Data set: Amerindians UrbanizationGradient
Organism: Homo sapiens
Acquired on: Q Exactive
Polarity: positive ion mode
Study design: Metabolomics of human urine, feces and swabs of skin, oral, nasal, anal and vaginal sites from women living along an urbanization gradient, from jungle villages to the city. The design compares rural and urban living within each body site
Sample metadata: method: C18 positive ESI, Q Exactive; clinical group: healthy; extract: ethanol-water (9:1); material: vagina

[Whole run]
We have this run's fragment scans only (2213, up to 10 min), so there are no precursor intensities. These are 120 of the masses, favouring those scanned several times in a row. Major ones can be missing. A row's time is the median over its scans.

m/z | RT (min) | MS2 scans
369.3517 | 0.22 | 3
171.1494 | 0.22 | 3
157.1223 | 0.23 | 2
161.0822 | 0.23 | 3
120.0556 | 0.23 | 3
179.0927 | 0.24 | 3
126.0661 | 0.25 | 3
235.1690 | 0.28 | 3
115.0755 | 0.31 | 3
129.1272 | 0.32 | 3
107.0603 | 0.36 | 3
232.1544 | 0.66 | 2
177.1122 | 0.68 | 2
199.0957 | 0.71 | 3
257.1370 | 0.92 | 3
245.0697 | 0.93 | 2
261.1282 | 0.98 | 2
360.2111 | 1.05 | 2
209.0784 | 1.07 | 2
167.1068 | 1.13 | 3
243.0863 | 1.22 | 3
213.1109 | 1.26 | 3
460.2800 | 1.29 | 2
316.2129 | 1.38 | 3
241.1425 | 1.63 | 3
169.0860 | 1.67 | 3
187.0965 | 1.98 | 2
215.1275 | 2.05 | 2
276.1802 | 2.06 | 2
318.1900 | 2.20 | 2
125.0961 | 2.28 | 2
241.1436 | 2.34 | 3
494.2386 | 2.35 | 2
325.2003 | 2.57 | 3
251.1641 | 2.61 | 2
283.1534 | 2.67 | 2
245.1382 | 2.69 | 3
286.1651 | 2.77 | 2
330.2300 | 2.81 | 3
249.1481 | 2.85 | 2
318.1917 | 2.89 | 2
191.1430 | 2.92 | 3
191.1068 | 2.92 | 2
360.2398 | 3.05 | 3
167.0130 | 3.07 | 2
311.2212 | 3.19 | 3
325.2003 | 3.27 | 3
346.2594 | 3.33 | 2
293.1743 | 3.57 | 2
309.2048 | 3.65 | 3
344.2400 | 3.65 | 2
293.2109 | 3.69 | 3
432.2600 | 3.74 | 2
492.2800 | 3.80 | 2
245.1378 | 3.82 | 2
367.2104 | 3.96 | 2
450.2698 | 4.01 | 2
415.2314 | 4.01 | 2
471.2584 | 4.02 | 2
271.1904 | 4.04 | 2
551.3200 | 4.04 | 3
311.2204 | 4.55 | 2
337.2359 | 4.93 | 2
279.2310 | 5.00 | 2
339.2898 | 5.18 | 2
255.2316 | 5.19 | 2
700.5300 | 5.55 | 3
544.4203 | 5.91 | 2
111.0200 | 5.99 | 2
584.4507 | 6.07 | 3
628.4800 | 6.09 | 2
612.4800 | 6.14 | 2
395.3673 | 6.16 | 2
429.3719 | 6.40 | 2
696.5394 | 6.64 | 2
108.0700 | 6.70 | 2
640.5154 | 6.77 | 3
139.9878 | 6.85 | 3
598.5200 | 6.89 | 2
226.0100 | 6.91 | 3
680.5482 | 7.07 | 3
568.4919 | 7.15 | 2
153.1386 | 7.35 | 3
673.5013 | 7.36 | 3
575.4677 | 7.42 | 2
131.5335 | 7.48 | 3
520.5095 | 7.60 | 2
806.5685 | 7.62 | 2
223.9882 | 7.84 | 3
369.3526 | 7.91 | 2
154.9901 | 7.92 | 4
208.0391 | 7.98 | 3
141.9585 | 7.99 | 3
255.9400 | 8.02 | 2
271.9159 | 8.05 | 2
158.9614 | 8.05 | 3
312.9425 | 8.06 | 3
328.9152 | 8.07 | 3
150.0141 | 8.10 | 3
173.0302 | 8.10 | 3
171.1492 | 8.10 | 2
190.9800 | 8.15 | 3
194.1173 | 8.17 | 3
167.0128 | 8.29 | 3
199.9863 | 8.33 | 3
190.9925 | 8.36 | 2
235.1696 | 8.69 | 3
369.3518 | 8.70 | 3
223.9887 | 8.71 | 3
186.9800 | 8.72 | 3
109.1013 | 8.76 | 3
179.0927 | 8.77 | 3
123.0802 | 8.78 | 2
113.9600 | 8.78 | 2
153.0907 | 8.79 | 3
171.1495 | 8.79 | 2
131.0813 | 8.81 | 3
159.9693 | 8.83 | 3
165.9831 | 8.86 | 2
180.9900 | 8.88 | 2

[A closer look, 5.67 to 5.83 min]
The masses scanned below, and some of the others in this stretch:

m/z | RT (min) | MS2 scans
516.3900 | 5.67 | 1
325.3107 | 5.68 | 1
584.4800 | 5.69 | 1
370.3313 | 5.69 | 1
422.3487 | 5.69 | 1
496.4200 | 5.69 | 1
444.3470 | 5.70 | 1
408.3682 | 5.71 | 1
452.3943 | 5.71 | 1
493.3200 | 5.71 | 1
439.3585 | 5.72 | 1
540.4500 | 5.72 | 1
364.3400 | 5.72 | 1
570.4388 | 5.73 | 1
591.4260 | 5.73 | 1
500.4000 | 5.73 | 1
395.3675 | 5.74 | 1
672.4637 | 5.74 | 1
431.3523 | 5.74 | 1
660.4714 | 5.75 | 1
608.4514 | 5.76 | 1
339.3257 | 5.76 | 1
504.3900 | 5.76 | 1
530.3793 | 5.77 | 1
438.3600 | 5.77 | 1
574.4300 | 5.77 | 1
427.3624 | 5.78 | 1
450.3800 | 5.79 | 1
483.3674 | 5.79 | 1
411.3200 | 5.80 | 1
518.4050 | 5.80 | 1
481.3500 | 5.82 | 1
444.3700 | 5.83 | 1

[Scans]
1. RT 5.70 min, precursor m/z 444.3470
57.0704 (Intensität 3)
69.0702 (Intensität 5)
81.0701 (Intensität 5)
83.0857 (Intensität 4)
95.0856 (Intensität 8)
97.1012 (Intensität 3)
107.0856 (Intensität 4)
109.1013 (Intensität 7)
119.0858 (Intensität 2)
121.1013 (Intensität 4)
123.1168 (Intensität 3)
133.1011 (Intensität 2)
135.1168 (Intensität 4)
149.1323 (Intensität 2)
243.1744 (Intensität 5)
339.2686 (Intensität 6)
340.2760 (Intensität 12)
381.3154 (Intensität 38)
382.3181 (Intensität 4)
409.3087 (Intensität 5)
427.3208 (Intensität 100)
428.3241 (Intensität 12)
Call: Level 4: C28H46NO3+.
Peak assignments: m/z 69.0702 C5H9+; m/z 81.0701 C6H9+; m/z 95.0856 C7H11+; m/z 109.1013 C8H13+; m/z 243.1744 C17H23O+; m/z 339.2686 C24H35O+; m/z 340.2760 C24H36O+•; m/z 381.3154 C27H41O+; m/z 409.3087 C28H41O2+; m/z 427.3208 C28H43O3+

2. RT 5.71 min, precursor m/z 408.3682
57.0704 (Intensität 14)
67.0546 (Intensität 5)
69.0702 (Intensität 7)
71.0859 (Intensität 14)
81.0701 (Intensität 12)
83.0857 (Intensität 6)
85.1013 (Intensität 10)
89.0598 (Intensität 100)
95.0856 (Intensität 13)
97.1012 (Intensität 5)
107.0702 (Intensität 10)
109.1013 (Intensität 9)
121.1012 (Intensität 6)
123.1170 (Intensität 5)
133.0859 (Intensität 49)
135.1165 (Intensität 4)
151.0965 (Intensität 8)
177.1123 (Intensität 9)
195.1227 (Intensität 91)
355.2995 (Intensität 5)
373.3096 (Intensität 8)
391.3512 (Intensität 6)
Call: Tentatively 2-[2-[2-(2-tetradecoxyethoxy)ethoxy]ethoxy]ethanol, CCCCCCCCCCCCCCOCCOCCOCCOCCO or a related isomer (C22H46O5, [M+NH4]+). Class: Organooxygen compounds.
Peak assignments: m/z 57.0704 C4H9+; m/z 67.0546 C5H7+; m/z 69.0702 C5H9+; m/z 71.0859 C5H11+; m/z 81.0701 C6H9+; m/z 83.0857 C6H11+; m/z 85.1013 C6H13+; m/z 95.0856 C7H11+; m/z 97.1012 C7H13+; m/z 107.0702 C4H11O3+; m/z 109.1013 C8H13+; m/z 123.1170 C9H15+; m/z 135.1165 C10H15+; m/z 151.0965 C6H15O4+; m/z 195.1227 C8H19O5+

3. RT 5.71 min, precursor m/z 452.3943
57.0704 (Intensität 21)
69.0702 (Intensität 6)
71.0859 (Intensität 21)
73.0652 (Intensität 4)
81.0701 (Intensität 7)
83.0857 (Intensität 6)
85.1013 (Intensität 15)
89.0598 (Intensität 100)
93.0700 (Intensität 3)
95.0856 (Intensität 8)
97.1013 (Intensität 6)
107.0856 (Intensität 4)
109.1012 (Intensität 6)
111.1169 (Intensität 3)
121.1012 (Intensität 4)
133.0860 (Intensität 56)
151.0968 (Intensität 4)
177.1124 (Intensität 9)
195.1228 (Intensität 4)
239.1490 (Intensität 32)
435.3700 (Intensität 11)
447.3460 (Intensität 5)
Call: Ion C24H54NO6+, likely [M+NH4]+ of C24H50O6; structure open. Class: Organooxygen compounds.
Peak assignments: m/z 57.0704 C4H9+; m/z 69.0702 C5H9+; m/z 71.0859 C5H11+; m/z 81.0701 C6H9+; m/z 83.0857 C6H11+; m/z 85.1013 C6H13+; m/z 95.0856 C7H11+; m/z 97.1013 C7H13+; m/z 109.1012 C8H13+; m/z 151.0968 C6H15O4+; m/z 239.1490 C10H23O6+; m/z 435.3700 C24H51O6+
Candidates for C24H50O6 [M+NH4]+, with the chance of each: CCCCCCCCCCCCCCOCCOCCOCCOCCOCCO, p=56%; not listed, p=44%

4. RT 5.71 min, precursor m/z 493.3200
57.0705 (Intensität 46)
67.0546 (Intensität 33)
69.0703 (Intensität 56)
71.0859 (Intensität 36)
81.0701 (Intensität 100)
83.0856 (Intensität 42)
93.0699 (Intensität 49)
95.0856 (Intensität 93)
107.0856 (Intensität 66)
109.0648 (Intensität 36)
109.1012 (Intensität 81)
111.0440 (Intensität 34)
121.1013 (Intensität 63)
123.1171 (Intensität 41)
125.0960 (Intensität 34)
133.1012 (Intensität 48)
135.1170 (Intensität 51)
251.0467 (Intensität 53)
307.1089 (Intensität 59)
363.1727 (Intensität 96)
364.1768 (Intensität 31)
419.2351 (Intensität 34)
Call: By mass alone: 135.1170 C10H15+, 123.1171 C9H15+, 109.1012 C8H13+, 107.0856 C8H11+, 95.0856 C7H11+, 93.0699 C7H9+, 83.0856 C6H11+, 81.0701 C6H9+, 71.0859 C5H11+, 69.0703 C5H9+, 67.0546 C5H7+, 57.0705 C4H9+.

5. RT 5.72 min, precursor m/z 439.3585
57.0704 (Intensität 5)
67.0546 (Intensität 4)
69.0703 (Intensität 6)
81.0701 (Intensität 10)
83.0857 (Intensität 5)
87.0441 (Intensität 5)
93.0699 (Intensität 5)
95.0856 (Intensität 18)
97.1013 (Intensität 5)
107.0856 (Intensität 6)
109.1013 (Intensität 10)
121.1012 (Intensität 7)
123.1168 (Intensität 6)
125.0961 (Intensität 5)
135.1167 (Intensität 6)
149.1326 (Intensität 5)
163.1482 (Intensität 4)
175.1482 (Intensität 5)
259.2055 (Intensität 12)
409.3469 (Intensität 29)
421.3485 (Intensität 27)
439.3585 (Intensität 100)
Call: Best ion formula, uncertain: C30H47O2+. This scan alone may not settle the call.
Peak assignments: m/z 57.0704 C4H9+; m/z 67.0546 C5H7+; m/z 69.0703 C5H9+; m/z 81.0701 C6H9+; m/z 83.0857 C6H11+; m/z 87.0441 C4H7O2+; m/z 93.0699 C7H9+; m/z 95.0856 C7H11+; m/z 97.1013 C7H13+; m/z 107.0856 C8H11+; m/z 109.1013 C8H13+; m/z 123.1168 C9H15+; m/z 135.1167 C10H15+; m/z 149.1326 C11H17+; m/z 163.1482 C12H19+; m/z 175.1482 C13H19+; m/z 259.2055 C18H27O+; m/z 409.3469 C29H45O+; m/z 421.3485 C30H45O+; m/z 439.3585 precursor

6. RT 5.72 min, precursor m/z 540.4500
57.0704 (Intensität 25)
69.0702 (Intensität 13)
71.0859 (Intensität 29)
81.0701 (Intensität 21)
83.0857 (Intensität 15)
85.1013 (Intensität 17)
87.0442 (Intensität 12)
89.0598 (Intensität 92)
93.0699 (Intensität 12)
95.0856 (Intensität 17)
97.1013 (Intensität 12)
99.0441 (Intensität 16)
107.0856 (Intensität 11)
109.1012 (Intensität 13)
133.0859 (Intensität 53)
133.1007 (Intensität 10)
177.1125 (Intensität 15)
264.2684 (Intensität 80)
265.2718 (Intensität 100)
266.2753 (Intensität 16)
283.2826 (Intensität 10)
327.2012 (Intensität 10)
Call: Best ion formula, uncertain: C28H62NO8+. Class: Organooxygen compounds. This scan alone may not settle the call.
Peak assignments: m/z 57.0704 C4H9+; m/z 69.0702 C5H9+; m/z 71.0859 C5H11+; m/z 81.0701 C6H9+; m/z 83.0857 C6H11+; m/z 85.1013 C6H13+; m/z 87.0442 C4H7O2+; m/z 93.0699 C7H9+; m/z 95.0856 C7H11+; m/z 97.1013 C7H13+; m/z 99.0441 C5H7O2+; m/z 107.0856 C8H11+; m/z 109.1012 C8H13+; m/z 264.2684 C18H34N+; m/z 327.2012 C14H31O8+

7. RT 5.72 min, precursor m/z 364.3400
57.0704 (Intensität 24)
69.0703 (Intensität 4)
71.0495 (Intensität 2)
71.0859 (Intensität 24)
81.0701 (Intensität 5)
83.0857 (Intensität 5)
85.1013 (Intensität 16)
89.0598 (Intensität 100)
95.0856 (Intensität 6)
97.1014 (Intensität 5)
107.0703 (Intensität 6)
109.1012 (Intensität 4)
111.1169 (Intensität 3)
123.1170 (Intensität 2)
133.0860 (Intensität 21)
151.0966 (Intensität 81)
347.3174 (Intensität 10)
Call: Tentatively 2-[2-(2-tetradecoxyethoxy)ethoxy]ethanol, CCCCCCCCCCCCCCOCCOCCOCCO or a related isomer (C20H42O4, [M+NH4]+). Class: Organooxygen compounds.
Peak assignments: m/z 57.0704 C4H9+; m/z 69.0703 C5H9+; m/z 71.0859 C5H11+; m/z 81.0701 C6H9+; m/z 83.0857 C6H11+; m/z 85.1013 C6H13+; m/z 95.0856 C7H11+; m/z 97.1014 C7H13+; m/z 107.0703 C4H11O3+; m/z 151.0966 C6H15O4+; m/z 347.3174 C20H43O4+

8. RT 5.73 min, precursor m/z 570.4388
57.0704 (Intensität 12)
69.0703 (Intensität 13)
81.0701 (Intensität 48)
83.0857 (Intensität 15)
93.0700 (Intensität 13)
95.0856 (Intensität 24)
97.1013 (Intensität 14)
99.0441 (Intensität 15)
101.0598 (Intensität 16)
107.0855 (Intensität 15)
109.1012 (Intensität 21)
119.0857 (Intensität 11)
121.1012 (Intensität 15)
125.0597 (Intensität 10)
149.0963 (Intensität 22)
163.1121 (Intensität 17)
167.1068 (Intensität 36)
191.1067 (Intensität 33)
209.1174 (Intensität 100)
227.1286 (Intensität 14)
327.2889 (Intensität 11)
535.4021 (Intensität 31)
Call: Losses from the precursor: H2O + NH3 to 535.4021. By mass alone: 119.0857 C9H11+, 109.1012 C8H13+, 107.0855 C8H11+, 97.1013 C7H13+, 95.0856 C7H11+, 93.0700 C7H9+, 83.0857 C6H11+, 81.0701 C6H9+, 69.0703 C5H9+, 57.0704 C4H9+. Ranked ion formulas (unconfirmed): C32H60NO7+, score 0.33.

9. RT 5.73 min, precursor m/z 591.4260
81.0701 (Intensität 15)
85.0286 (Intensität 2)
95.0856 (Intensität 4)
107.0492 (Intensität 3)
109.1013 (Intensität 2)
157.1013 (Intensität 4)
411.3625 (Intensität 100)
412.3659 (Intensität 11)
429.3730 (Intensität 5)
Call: Tentatively CCC(CCC(C)C1CCC2C3C(=O)C=C4CC(OC5OC(CO)C(O)C(O)C5O)CCC4(C)C3CCC12C)C(C)C or a related isomer (C35H58O7, [M+H]+). Class: Steroids and steroid derivatives.
Peak assignments: m/z 81.0701 C6H9+; m/z 411.3625 C29H47O+; m/z 429.3730 C29H49O2+

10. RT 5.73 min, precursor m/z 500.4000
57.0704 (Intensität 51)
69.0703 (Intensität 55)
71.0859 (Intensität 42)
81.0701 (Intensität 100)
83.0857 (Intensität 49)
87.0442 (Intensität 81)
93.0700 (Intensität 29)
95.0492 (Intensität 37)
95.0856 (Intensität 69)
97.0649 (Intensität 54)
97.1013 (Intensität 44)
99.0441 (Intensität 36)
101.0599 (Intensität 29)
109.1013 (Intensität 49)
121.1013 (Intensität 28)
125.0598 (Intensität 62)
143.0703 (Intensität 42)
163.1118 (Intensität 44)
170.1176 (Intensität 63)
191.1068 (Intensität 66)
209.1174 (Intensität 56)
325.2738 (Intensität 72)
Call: By mass alone: 109.1013 C8H13+, 97.1013 C7H13+, 95.0856 C7H11+, 93.0700 C7H9+, 87.0442 C4H7O2+, 83.0857 C6H11+, 81.0701 C6H9+, 71.0859 C5H11+, 69.0703 C5H9+, 57.0704 C4H9+.

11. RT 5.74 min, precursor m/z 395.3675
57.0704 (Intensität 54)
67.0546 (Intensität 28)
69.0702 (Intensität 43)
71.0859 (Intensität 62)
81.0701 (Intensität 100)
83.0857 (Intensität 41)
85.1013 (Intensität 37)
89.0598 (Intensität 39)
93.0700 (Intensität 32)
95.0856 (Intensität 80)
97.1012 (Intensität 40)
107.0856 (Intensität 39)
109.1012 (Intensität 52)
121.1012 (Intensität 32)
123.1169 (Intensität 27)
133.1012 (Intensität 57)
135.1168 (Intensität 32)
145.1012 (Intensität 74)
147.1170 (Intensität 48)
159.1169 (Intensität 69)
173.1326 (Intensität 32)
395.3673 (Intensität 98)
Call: Ion C29H47+, likely [M+H-2H2O]+ of C29H50O2; structure open. Class: Steroids and steroid derivatives.
Peak assignments: m/z 57.0704 C4H9+; m/z 67.0546 C5H7+; m/z 69.0702 C5H9+; m/z 71.0859 C5H11+; m/z 81.0701 C6H9+; m/z 83.0857 C6H11+; m/z 85.1013 C6H13+; m/z 93.0700 C7H9+; m/z 95.0856 C7H11+; m/z 97.1012 C7H13+; m/z 107.0856 C8H11+; m/z 109.1012 C8H13+; m/z 123.1169 C9H15+; m/z 135.1168 C10H15+; m/z 145.1012 C11H13+; m/z 147.1170 C11H15+; m/z 159.1169 C12H15+; m/z 173.1326 C13H17+; m/z 395.3673 precursor

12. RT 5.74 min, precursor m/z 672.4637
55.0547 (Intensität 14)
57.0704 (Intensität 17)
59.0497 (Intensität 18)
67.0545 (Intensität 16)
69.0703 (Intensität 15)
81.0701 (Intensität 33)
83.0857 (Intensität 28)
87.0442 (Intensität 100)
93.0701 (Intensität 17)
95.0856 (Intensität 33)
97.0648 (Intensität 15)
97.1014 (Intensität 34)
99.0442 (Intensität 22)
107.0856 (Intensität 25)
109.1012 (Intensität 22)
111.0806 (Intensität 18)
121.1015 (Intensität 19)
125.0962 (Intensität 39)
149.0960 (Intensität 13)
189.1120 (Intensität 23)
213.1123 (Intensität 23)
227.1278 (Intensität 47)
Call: Best ion formula, uncertain: C36H66NO10+.
Peak assignments: m/z 55.0547 C4H7+; m/z 57.0704 C4H9+; m/z 59.0497 C3H7O+; m/z 67.0545 C5H7+; m/z 69.0703 C5H9+; m/z 81.0701 C6H9+; m/z 83.0857 C6H11+; m/z 87.0442 C4H7O2+; m/z 93.0701 C7H9+; m/z 95.0856 C7H11+; m/z 97.0648 C6H9O+; m/z 97.1014 C7H13+; m/z 99.0442 C5H7O2+; m/z 107.0856 C8H11+; m/z 109.1012 C8H13+; m/z 111.0806 C7H11O+; m/z 189.1120 C9H17O4+; m/z 213.1123 C11H17O4+; m/z 227.1278 C12H19O4+

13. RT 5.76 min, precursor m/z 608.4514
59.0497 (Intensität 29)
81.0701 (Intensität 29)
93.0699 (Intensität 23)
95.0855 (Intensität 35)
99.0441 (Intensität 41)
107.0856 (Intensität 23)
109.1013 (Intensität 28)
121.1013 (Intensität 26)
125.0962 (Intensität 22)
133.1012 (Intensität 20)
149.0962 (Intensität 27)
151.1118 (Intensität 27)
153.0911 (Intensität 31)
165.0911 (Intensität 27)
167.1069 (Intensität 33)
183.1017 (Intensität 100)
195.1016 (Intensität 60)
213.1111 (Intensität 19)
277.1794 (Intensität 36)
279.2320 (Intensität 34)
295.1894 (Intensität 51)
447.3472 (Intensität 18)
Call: Ion C35H62NO7+, likely [M+NH4]+ of C35H58O7; structure open.
Peak assignments: m/z 59.0497 C3H7O+; m/z 81.0701 C6H9+; m/z 93.0699 C7H9+; m/z 95.0855 C7H11+; m/z 99.0441 C5H7O2+; m/z 107.0856 C8H11+; m/z 109.1013 C8H13+; m/z 151.1118 C10H15O+; m/z 153.0911 C9H13O2+; m/z 165.0911 C10H13O2+; m/z 167.1069 C10H15O2+; m/z 183.1017 C10H15O3+; m/z 195.1016 C11H15O3+; m/z 213.1111 C11H17O4+; m/z 277.1794 C17H25O3+; m/z 279.2320 C18H31O2+; m/z 295.1894 C17H27O4+; m/z 447.3472 C28H47O4+

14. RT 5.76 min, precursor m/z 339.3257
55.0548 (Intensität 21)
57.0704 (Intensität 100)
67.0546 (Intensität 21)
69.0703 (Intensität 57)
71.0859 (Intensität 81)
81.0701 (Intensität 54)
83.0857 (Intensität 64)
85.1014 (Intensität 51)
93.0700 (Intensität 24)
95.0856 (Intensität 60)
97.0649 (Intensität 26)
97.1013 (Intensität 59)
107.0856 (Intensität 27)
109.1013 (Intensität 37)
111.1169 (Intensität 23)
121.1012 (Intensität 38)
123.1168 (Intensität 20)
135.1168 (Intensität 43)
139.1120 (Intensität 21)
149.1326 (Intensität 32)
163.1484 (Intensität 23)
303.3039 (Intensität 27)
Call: Ion C22H43O2+, likely [M+H-H2O]+ of C22H44O3; structure open. Class: Fatty Acyls.
Peak assignments: m/z 55.0548 C4H7+; m/z 57.0704 C4H9+; m/z 67.0546 C5H7+; m/z 69.0703 C5H9+; m/z 71.0859 C5H11+; m/z 81.0701 C6H9+; m/z 83.0857 C6H11+; m/z 85.1014 C6H13+; m/z 93.0700 C7H9+; m/z 95.0856 C7H11+; m/z 97.0649 C6H9O+; m/z 97.1013 C7H13+; m/z 107.0856 C8H11+; m/z 109.1013 C8H13+; m/z 111.1169 C8H15+; m/z 123.1168 C9H15+; m/z 135.1168 C10H15+; m/z 139.1120 C9H15O+; m/z 149.1326 C11H17+; m/z 163.1484 C12H19+; m/z 303.3039 C22H39+

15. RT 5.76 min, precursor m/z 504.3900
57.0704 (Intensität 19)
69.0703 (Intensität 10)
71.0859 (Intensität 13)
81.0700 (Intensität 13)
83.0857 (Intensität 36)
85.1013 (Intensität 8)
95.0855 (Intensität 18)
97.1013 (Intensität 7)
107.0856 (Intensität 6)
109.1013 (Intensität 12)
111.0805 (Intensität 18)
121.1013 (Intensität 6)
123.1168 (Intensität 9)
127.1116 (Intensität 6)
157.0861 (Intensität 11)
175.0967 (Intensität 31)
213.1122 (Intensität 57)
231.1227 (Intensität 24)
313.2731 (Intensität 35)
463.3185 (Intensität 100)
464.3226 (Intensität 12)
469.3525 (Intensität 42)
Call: Ion formula C27H54NO7+; adduct and structure open. Class: Glycerolipids.
Peak assignments: m/z 57.0704 C4H9+; m/z 69.0703 C5H9+; m/z 71.0859 C5H11+; m/z 81.0700 C6H9+; m/z 83.0857 C6H11+; m/z 85.1013 C6H13+; m/z 95.0855 C7H11+; m/z 97.1013 C7H13+; m/z 107.0856 C8H11+; m/z 109.1013 C8H13+; m/z 111.0805 C7H11O+; m/z 123.1168 C9H15+; m/z 127.1116 C8H15O+; m/z 157.0861 C8H13O3+; m/z 175.0967 C8H15O4+; m/z 213.1122 C11H17O4+; m/z 231.1227 C11H19O5+; m/z 313.2731 C19H37O3+; m/z 469.3525 C27H49O6+

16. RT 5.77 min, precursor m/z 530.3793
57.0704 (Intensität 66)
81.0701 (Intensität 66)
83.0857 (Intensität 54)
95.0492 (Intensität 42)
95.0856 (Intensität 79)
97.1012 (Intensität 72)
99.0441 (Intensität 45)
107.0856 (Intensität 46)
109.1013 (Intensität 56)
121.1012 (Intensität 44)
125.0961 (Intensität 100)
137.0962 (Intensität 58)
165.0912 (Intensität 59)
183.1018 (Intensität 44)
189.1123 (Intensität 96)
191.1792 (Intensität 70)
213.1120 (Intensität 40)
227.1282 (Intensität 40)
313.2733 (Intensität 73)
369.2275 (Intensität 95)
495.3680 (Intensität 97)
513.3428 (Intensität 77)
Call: Best ion formula, uncertain: C30H53NNaO5+. This ion alone may not settle the call.
Peak assignments: m/z 57.0704 C4H9+; m/z 81.0701 C6H9+; m/z 83.0857 C6H11+; m/z 95.0492 C6H7O+; m/z 95.0856 C7H11+; m/z 97.1012 C7H13+; m/z 99.0441 C5H7O2+; m/z 107.0856 C8H11+; m/z 109.1013 C8H13+; m/z 137.0962 C9H13O+; m/z 165.0912 C10H13O2+; m/z 183.1018 C10H15O3+; m/z 189.1123 C9H17O4+; m/z 191.1792 C14H23+; m/z 213.1120 C11H17O4+; m/z 227.1282 C12H19O4+; m/z 313.2733 C19H37O3+

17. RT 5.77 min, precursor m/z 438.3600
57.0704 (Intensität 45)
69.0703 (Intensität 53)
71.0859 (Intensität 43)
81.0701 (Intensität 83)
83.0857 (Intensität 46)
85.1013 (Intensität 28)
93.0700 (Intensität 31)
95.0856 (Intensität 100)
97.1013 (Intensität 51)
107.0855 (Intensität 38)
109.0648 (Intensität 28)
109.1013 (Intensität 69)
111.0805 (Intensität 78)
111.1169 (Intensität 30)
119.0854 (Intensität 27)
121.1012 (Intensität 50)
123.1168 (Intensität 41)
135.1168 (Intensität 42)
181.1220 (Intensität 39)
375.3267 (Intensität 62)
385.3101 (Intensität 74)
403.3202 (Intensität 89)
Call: Ion C26H48NO4+, likely [M+NH4]+ of C26H44O4; structure open. This scan alone may not settle the call.
Peak assignments: m/z 57.0704 C4H9+; m/z 69.0703 C5H9+; m/z 71.0859 C5H11+; m/z 81.0701 C6H9+; m/z 83.0857 C6H11+; m/z 85.1013 C6H13+; m/z 93.0700 C7H9+; m/z 95.0856 C7H11+; m/z 97.1013 C7H13+; m/z 107.0855 C8H11+; m/z 109.0648 C7H9O+; m/z 109.1013 C8H13+; m/z 111.0805 C7H11O+; m/z 111.1169 C8H15+; m/z 119.0854 C9H11+; m/z 123.1168 C9H15+; m/z 135.1168 C10H15+; m/z 181.1220 C11H17O2+; m/z 375.3267 C25H43O2+; m/z 385.3101 C26H41O2+; m/z 403.3202 C26H43O3+

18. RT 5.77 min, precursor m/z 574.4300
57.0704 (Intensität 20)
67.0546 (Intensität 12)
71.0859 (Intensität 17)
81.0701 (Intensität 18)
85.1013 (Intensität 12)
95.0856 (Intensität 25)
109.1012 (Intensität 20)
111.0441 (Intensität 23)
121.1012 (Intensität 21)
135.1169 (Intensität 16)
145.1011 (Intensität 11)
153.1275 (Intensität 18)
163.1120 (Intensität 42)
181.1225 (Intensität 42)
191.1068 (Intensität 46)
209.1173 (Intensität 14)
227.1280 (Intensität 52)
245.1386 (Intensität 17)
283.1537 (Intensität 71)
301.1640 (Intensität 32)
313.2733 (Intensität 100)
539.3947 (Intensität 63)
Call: Best ion formula, uncertain: C31H60NO8+.
Peak assignments: m/z 57.0704 C4H9+; m/z 67.0546 C5H7+; m/z 71.0859 C5H11+; m/z 81.0701 C6H9+; m/z 85.1013 C6H13+; m/z 95.0856 C7H11+; m/z 109.1012 C8H13+; m/z 111.0441 C6H7O2+; m/z 135.1169 C10H15+; m/z 145.1011 C11H13+; m/z 153.1275 C10H17O+; m/z 163.1120 C11H15O+; m/z 181.1225 C11H17O2+; m/z 191.1068 C12H15O2+; m/z 209.1173 C12H17O3+; m/z 227.1280 C12H19O4+; m/z 245.1386 C12H21O5+; m/z 283.1537 C15H23O5+; m/z 301.1640 C15H25O6+; m/z 313.2733 C19H37O3+; m/z 539.3947 C31H55O7+

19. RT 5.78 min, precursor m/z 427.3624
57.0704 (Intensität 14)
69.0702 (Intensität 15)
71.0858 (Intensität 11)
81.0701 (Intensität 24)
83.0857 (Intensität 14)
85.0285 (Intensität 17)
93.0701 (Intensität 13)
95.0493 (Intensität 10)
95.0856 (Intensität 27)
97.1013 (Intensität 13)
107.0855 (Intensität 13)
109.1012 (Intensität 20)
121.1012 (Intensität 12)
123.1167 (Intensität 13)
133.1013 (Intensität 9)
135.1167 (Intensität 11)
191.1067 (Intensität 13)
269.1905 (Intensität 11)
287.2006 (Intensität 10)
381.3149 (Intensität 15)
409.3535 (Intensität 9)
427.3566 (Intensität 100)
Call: Losses from the precursor: H2O to 409.3535. Ranked ion formulas (unconfirmed): C23H47N4O3+, score 0.58. The first would be C23H46N4O3 as [M+H]+. Assuming C23H47N4O3+: assigned product ions: 409.3535 C23H45N4O2+, 191.1067 C12H15O2+, 135.1167 C10H15+, 123.1167 C9H15+, 109.1012 C8H13+, 107.0855 C8H11+, 97.1013 C7H13+, 95.0856 C7H11+, 95.0493 C6H7O+, 93.0701 C7H9+, 85.0285 C4H5O2+, 83.0857 C6H11+, 81.0701 C6H9+, 71.0858 C5H11+, 69.0702 C5H9+, 57.0704 C4H9+.

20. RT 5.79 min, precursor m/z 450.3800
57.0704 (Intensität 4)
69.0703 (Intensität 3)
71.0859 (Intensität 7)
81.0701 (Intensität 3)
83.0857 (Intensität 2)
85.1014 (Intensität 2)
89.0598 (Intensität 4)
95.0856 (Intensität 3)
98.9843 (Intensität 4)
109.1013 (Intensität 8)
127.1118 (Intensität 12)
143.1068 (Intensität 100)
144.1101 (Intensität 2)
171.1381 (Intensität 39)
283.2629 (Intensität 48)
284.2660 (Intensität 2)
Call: Best ion formula, uncertain: C24H52NO6+.
Peak assignments: m/z 57.0704 C4H9+; m/z 71.0859 C5H11+; m/z 109.1013 C8H13+; m/z 127.1118 C8H15O+; m/z 143.1068 C8H15O2+; m/z 171.1381 C10H19O2+
Candidates for C24H48O6 [M+NH4]+, with the chance of each: 2-[2-[2-(2-decoxyethoxy)ethoxy]ethoxy]ethyl hexanoate, CCCCCCCCCCOCCOCCOCCOCCOC(=O)CCCCC, p=38%; not listed, p=62%

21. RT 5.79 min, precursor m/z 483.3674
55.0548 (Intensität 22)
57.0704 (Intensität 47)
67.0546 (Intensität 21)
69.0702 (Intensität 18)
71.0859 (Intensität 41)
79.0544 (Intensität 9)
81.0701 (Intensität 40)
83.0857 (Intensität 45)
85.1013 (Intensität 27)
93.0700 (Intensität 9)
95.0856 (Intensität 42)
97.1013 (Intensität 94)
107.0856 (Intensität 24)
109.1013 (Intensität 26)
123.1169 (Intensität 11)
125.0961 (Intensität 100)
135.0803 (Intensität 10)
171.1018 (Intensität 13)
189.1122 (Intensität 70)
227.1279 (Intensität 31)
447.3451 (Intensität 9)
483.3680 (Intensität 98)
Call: Best ion formula, uncertain: C28H51O6+. Possibly formed in the source.
Peak assignments: m/z 55.0548 C4H7+; m/z 57.0704 C4H9+; m/z 67.0546 C5H7+; m/z 69.0702 C5H9+; m/z 71.0859 C5H11+; m/z 79.0544 C6H7+; m/z 81.0701 C6H9+; m/z 83.0857 C6H11+; m/z 85.1013 C6H13+; m/z 93.0700 C7H9+; m/z 95.0856 C7H11+; m/z 97.1013 C7H13+; m/z 107.0856 C8H11+; m/z 109.1013 C8H13+; m/z 123.1169 C9H15+; m/z 171.1018 C9H15O3+; m/z 189.1122 C9H17O4+; m/z 227.1279 C12H19O4+; m/z 447.3451 C28H47O4+; m/z 483.3680 precursor

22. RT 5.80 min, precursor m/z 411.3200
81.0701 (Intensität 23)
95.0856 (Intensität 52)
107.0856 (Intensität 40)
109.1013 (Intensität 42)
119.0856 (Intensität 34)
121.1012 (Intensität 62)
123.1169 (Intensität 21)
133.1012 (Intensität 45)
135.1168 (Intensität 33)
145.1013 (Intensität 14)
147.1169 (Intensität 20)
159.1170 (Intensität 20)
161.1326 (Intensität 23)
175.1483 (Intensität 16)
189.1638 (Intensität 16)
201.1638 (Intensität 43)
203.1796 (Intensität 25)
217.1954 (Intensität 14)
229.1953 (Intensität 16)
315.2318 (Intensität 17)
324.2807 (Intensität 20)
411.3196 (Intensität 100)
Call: Ranked ion formulas (unconfirmed): C23H43N2O4+, score 0.68. The first would be C23H42N2O4 as [M+H]+. Assuming C23H43N2O4+: assigned ions: 315.2318 C21H31O2+, 217.1954 C16H25+, 203.1796 C15H23+, 201.1638 C15H21+, 189.1638 C14H21+, 175.1483 C13H19+, 161.1326 C12H17+, 159.1170 C12H15+, 147.1169 C11H15+, 145.1013 C11H13+, 135.1168 C10H15+, 123.1169 C9H15+, 119.0856 C9H11+, 109.1013 C8H13+, 107.0856 C8H11+, 95.0856 C7H11+, 81.0701 C6H9+.

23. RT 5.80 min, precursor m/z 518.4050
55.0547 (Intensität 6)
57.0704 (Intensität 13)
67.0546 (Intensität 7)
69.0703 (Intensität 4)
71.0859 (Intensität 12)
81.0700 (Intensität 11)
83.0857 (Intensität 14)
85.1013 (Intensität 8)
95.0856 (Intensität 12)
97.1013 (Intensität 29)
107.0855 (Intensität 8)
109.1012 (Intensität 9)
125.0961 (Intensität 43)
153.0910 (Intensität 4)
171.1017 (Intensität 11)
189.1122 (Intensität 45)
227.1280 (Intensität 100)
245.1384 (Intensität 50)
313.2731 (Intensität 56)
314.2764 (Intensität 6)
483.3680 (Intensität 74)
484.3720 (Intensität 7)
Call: Best ion formula, uncertain: C28H56NO7+.
Peak assignments: m/z 55.0547 C4H7+; m/z 57.0704 C4H9+; m/z 67.0546 C5H7+; m/z 69.0703 C5H9+; m/z 71.0859 C5H11+; m/z 81.0700 C6H9+; m/z 83.0857 C6H11+; m/z 85.1013 C6H13+; m/z 95.0856 C7H11+; m/z 97.1013 C7H13+; m/z 107.0855 C8H11+; m/z 109.1012 C8H13+; m/z 153.0910 C9H13O2+; m/z 171.1017 C9H15O3+; m/z 189.1122 C9H17O4+; m/z 227.1280 C12H19O4+; m/z 245.1384 C12H21O5+; m/z 313.2731 C19H37O3+; m/z 483.3680 C28H51O6+

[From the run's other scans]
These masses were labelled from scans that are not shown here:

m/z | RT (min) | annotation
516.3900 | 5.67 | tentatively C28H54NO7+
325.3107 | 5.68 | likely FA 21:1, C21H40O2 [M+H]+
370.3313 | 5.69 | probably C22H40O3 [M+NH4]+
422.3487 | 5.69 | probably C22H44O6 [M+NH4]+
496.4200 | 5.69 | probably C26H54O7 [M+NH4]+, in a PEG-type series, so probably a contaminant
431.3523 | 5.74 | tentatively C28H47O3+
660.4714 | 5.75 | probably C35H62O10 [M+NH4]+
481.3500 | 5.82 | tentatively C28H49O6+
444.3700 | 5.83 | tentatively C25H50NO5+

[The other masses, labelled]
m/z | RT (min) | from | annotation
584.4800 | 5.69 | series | probably an ethoxylated polymer, in a series with steps of C2H4O
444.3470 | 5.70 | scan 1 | C28H46NO3+
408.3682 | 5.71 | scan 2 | tentatively 2-[2-[2-(2-tetradecoxyethoxy)ethoxy]ethoxy]ethanol or an isomer, C22H46O5 [M+NH4]+, usually a lab contaminant
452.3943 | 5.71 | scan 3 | probably C24H50O6 [M+NH4]+, in a PEG-type series, so probably a contaminant
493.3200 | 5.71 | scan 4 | unassigned
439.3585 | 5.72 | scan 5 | tentatively C30H47O2+
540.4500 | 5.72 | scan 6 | tentatively C28H62NO8+, in a PEG-type series, so probably a contaminant
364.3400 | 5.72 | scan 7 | tentatively 2-[2-(2-tetradecoxyethoxy)ethoxy]ethanol or an isomer, C20H42O4 [M+NH4]+, usually a lab contaminant
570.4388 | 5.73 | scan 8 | unassigned
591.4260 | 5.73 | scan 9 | tentatively CCC(CCC(C)C1CCC2C3C(=O)C=C4CC(OC5OC(CO)C(O)C(O)C5O)CCC4(C)C3CCC12C)C(C)C or an isomer, C35H58O7 [M+H]+
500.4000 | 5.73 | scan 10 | unassigned
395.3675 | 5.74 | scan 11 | probably C29H50O2 [M+H-2H2O]+
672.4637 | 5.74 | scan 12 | tentatively C36H66NO10+
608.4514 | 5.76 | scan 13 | probably C35H58O7 [M+NH4]+
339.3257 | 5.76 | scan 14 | probably C22H44O3 [M+H-H2O]+
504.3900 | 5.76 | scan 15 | C27H54NO7+
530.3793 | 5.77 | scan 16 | tentatively C30H53NNaO5+
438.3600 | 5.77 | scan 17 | probably C26H44O4 [M+NH4]+
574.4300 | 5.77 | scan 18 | tentatively C31H60NO8+
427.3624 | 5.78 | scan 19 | unassigned
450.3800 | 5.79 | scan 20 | tentatively C24H52NO6+
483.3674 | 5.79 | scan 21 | tentatively C28H51O6+
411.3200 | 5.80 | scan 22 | unassigned
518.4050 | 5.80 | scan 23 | tentatively C28H56NO7+